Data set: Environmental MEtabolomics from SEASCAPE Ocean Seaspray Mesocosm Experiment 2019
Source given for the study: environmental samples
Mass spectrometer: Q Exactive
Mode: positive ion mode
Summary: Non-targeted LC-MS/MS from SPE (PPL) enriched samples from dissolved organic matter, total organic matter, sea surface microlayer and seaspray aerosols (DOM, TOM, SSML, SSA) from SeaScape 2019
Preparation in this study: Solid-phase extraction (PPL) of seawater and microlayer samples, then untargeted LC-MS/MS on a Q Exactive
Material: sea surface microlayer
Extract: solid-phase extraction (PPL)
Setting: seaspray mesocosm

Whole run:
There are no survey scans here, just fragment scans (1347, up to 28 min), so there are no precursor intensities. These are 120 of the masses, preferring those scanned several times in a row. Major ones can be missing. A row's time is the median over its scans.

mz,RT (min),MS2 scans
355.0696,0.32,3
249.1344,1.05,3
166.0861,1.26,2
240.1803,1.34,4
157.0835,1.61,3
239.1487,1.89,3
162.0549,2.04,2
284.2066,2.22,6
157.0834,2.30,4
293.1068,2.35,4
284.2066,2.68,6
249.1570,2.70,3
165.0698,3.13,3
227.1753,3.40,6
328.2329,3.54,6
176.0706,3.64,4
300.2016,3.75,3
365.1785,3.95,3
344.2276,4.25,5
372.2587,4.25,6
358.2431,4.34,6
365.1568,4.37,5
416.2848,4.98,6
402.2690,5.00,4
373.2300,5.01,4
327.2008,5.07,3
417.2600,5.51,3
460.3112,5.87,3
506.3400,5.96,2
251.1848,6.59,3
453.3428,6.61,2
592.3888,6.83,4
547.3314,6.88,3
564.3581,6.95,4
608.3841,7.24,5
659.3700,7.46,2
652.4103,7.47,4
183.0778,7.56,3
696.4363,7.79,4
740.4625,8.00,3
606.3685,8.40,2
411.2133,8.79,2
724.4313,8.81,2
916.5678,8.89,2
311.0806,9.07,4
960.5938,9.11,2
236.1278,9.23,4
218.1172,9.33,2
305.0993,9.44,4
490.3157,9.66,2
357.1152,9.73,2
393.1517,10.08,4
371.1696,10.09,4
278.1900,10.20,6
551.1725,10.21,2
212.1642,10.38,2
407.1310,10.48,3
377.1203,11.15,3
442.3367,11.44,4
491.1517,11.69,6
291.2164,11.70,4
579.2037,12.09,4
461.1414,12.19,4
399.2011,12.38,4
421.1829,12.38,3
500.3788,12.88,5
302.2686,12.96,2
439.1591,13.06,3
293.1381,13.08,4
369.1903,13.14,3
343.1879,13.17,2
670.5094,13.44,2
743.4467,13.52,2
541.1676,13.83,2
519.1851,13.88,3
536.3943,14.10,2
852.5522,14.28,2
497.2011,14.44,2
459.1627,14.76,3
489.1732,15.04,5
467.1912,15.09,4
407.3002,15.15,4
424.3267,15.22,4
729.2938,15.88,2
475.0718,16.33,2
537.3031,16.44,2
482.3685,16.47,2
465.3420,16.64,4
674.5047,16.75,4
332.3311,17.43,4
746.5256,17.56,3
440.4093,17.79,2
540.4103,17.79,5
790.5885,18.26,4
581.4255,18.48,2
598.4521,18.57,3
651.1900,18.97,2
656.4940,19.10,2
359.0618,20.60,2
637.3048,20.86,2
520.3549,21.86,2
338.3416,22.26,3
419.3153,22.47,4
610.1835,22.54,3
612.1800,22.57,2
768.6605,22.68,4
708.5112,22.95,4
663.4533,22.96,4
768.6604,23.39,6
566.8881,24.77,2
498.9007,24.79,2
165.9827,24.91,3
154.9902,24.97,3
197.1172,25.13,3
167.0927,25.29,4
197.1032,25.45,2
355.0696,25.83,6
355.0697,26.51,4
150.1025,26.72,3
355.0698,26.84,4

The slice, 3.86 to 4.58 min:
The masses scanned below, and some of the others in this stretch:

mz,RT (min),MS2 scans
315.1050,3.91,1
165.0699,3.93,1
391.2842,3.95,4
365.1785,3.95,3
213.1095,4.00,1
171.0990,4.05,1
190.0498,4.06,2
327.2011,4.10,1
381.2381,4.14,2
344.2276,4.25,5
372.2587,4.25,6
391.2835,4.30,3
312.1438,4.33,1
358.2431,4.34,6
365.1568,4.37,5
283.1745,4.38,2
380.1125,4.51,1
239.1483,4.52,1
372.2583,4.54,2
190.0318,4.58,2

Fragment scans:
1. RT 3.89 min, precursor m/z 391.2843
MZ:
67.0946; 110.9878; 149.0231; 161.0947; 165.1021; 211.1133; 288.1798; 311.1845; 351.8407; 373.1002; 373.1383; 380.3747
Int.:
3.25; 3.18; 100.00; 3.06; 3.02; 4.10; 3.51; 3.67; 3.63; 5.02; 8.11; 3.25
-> Tentatively Dioctyl Phthalate, CCCCCCCCOC(=O)c1ccccc1C(=O)OCCCCCCCC or a related isomer (C24H38O4, [M+H]+).
Candidates for C24H38O4 [M+H]+, with the chance of each: Dioctyl Phthalate, CCCCCCCCOC(=O)c1ccccc1C(=O)OCCCCCCCC, p=6% | Diisooctyl phthalate, CC(C)CCCCCOC(=O)c1ccccc1C(=O)OCCCCCC(C)C, p=5% | none of these, p=89%
Peak formulas, by exact mass: m/z 149.0231 C8H5O3+

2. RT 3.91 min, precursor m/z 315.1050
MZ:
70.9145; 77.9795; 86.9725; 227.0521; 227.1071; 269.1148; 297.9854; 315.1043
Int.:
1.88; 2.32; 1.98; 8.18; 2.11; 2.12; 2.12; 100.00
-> Best ion formula, uncertain: C12H20NaO8+.

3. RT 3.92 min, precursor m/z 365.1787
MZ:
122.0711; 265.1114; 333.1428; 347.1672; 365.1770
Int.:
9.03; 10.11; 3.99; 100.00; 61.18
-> Mass differences fit H2O to 347.1672. Low-mass fragments fit 122.0711 C6H8N3+. No confident formula. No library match.

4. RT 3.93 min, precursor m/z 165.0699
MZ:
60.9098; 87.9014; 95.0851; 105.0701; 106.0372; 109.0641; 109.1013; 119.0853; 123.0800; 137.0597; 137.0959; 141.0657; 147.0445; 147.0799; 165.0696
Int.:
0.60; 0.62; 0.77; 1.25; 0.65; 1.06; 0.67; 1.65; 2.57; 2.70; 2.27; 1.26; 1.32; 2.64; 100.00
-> No confident formula. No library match.

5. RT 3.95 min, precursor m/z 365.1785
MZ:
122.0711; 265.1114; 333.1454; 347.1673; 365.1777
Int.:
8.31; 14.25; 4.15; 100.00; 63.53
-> Mass differences fit H2O to 347.1673. Low-mass fragments fit 122.0711 C6H8N3+. No confident formula. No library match.

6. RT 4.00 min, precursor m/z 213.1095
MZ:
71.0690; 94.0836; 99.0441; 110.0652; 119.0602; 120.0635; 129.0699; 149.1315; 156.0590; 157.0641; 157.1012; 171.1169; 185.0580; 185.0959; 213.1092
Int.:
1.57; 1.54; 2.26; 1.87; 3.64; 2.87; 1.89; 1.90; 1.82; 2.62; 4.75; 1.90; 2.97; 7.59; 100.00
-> Low-mass fragments fit 119.0602 C7H7N2+. No confident formula. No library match.

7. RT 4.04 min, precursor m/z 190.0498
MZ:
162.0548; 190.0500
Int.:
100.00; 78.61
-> Ion C10H8NO3+, likely [M+H]+ of C10H7NO3; structure open. This scan alone may not settle the call.
Candidates for C10H7NO3 [M+H]+, with the chance of each: Kynurenic acid, O=C(O)c1cc(=O)c2ccccc2[nH]1, p=32% | 8-hydroxy-2-quinolinecarboxylic acid, O=C(O)c1ccc2cccc(O)c2n1, p=3% | none of these, p=65%
Peak formulas, by exact mass: m/z 162.0548 C9H8NO2+ | m/z 190.0500 C10H8NO3+ (precursor)

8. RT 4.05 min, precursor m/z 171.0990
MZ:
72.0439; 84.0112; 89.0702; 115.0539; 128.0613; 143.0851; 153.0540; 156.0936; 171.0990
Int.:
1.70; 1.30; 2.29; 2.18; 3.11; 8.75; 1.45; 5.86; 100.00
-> No confident formula. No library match.

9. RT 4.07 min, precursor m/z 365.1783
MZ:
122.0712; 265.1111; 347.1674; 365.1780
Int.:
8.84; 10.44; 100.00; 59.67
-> Mass differences fit H2O to 347.1674. Low-mass fragments fit 122.0712 C6H8N3+. No confident formula. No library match.

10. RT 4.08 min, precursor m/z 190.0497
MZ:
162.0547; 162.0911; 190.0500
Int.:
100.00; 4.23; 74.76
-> [M+H]+ of C10H7NO3; best candidate, uncertain: Kynurenic acid, O=C(O)c1cc(=O)c2ccccc2[nH]1.
Candidates for C10H7NO3 [M+H]+, with the chance of each: Kynurenic acid, O=C(O)c1cc(=O)c2ccccc2[nH]1, p=52% | none of these, p=48%
Peak formulas, by exact mass: m/z 162.0547 C9H8NO2+ | m/z 190.0500 C10H8NO3+ (precursor)

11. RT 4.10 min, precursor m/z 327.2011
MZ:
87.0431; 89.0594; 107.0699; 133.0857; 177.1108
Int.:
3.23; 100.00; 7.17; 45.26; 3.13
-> [M+H]+ of C14H30O8; best candidate, uncertain: heptaethylene glycol, OCCOCCOCCOCCOCCOCCOCCO.
Candidates for C14H30O8 [M+H]+, with the chance of each: heptaethylene glycol, OCCOCCOCCOCCOCCOCCOCCO, p=57% | none of these, p=43%
Peak formulas, by exact mass: m/z 89.0594 C4H9O2+ | m/z 107.0699 C4H11O3+ | m/z 133.0857 C6H13O3+

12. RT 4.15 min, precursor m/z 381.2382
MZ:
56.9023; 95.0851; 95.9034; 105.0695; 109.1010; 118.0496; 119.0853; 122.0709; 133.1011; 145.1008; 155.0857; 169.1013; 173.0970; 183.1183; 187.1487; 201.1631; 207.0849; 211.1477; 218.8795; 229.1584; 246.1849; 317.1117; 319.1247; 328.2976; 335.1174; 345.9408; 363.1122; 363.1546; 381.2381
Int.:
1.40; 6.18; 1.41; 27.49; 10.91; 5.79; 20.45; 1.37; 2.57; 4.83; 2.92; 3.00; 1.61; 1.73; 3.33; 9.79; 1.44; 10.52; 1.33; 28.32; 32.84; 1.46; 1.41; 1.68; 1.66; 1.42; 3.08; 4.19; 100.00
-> Tentative formulas, best first: C20H33N2O5+, score 0.57. If right, neutral C20H32N2O5, [M+H]+. If C20H33N2O5+: peaks explained: 246.1849 C16H24NO+, 229.1584 C16H21O+, 201.1631 C15H21+, 187.1487 C14H19+, 169.1013 C13H13+, 155.0857 C12H11+, 145.1008 C11H13+, 133.1011 C10H13+, 119.0853 C9H11+, 118.0496 C4H8NO3+, 109.1010 C8H13+, 105.0695 C8H9+, 95.0851 C7H11+. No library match.

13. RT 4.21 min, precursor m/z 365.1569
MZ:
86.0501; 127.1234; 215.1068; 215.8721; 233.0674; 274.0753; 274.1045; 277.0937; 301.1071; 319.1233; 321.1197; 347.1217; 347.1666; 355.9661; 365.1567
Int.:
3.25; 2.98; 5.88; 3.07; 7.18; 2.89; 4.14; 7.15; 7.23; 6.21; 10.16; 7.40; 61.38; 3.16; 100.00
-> Best ion formula, uncertain: C14H30KO8+. Another ion of the same compound would help confirm this.

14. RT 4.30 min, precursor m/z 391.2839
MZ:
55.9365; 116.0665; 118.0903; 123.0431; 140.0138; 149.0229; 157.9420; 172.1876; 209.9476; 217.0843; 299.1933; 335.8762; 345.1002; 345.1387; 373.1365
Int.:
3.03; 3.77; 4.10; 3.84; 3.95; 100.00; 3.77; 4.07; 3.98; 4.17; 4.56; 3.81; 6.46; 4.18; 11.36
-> Ion C24H39O4+, likely [M+H]+ of C24H38O4; structure open.
Candidates for C24H38O4 [M+H]+, with the chance of each: Dioctyl Phthalate, CCCCCCCCOC(=O)c1ccccc1C(=O)OCCCCCCCC, p=7% | Diisooctyl phthalate, CC(C)CCCCCOC(=O)c1ccccc1C(=O)OCCCCCC(C)C, p=6% | none of these, p=87%
Peak formulas, by exact mass: m/z 149.0229 C8H5O3+

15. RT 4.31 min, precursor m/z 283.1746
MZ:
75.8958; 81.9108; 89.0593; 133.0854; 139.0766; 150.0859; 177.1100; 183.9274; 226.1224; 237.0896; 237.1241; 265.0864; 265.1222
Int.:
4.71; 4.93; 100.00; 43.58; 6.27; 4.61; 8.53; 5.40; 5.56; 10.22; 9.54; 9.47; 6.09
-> [M+H]+ of C12H26O7; best candidate, uncertain: Hexaethylene glycol, OCCOCCOCCOCCOCCOCCO. Class: Organooxygen compounds. This scan alone may not settle the call.
Candidates for C12H26O7 [M+H]+, with the chance of each: Hexaethylene glycol, OCCOCCOCCOCCOCCOCCO, p=52% | COC(COCCOCCOCCOCCO)OC, p=3% | none of these, p=45%
Peak formulas, by exact mass: m/z 89.0593 C4H9O2+ | m/z 133.0854 C6H13O3+

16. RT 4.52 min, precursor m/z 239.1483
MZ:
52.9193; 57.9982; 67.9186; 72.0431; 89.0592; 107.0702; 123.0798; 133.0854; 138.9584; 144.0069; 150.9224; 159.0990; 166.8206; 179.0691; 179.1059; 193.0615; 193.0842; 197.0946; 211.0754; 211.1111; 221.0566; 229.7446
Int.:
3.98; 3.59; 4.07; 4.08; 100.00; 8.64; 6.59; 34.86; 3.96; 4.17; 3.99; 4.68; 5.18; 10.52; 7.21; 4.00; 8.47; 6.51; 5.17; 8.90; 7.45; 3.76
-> [M+H]+ of C10H22O6; best candidate, uncertain: pentaethylene glycol, OCCOCCOCCOCCOCCO.
Candidates for C10H22O6 [M+H]+, with the chance of each: pentaethylene glycol, OCCOCCOCCOCCOCCO, p=52% | 2-[2-[1-[2-(2-hydroxyethoxy)ethoxy]ethoxy]ethoxy]ethanol, CC(OCCOCCO)OCCOCCO, p=4% | none of these, p=44%
Peak formulas, by exact mass: m/z 89.0592 C4H9O2+ | m/z 107.0702 C4H11O3+ | m/z 123.0798 C8H11O+ | m/z 133.0854 C6H13O3+

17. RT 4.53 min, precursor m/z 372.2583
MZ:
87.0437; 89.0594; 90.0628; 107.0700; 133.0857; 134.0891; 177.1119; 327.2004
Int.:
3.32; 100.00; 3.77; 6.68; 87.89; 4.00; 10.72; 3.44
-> Ion C16H38NO8+, likely [M+NH4]+ of C16H34O8; structure open.
Peak formulas, by exact mass: m/z 89.0594 C4H9O2+ | m/z 107.0700 C4H11O3+ | m/z 133.0857 C6H13O3+ | m/z 177.1119 C8H17O4+

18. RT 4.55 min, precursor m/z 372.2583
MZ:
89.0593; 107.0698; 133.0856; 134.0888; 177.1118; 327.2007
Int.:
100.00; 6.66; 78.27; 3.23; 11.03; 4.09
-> Ion C16H38NO8+, likely [M+NH4]+ of C16H34O8; structure open. Class: Organooxygen compounds.
Peak formulas, by exact mass: m/z 89.0593 C4H9O2+ | m/z 107.0698 C4H11O3+ | m/z 133.0856 C6H13O3+ | m/z 177.1118 C8H17O4+ | m/z 327.2007 C14H31O8+

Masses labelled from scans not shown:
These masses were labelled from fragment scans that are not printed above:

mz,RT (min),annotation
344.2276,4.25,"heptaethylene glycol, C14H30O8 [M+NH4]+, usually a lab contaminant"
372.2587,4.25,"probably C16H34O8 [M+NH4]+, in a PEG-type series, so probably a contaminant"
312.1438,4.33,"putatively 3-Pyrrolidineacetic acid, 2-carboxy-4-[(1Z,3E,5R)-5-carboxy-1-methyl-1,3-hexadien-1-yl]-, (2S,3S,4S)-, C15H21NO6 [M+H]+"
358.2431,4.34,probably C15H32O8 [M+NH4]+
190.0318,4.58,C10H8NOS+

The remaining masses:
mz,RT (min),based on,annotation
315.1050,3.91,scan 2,tentatively C12H20NaO8+
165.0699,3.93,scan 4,not assigned
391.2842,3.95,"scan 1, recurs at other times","tentatively Dioctyl Phthalate or an isomer, C24H38O4 [M+H]+, usually a lab contaminant (perhaps background, or a peak's tail)"
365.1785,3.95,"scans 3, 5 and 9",not assigned
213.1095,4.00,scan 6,not assigned
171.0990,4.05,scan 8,not assigned
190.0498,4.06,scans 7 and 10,"tentatively Kynurenic acid, C10H7NO3 [M+H]+"
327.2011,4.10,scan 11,"tentatively heptaethylene glycol, C14H30O8 [M+H]+, usually a lab contaminant"
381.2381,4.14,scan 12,not assigned
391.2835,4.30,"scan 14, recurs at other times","probably C24H38O4 [M+H]+ (perhaps background, or a peak's tail)"
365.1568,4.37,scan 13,tentatively C14H30KO8+
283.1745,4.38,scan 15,"tentatively Hexaethylene glycol, C12H26O7 [M+H]+, usually a lab contaminant"
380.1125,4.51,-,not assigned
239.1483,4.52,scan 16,"tentatively pentaethylene glycol, C10H22O6 [M+H]+, usually a lab contaminant"
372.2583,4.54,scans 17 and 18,"probably C16H34O8 [M+NH4]+, in a PEG-type series, so probably a contaminant"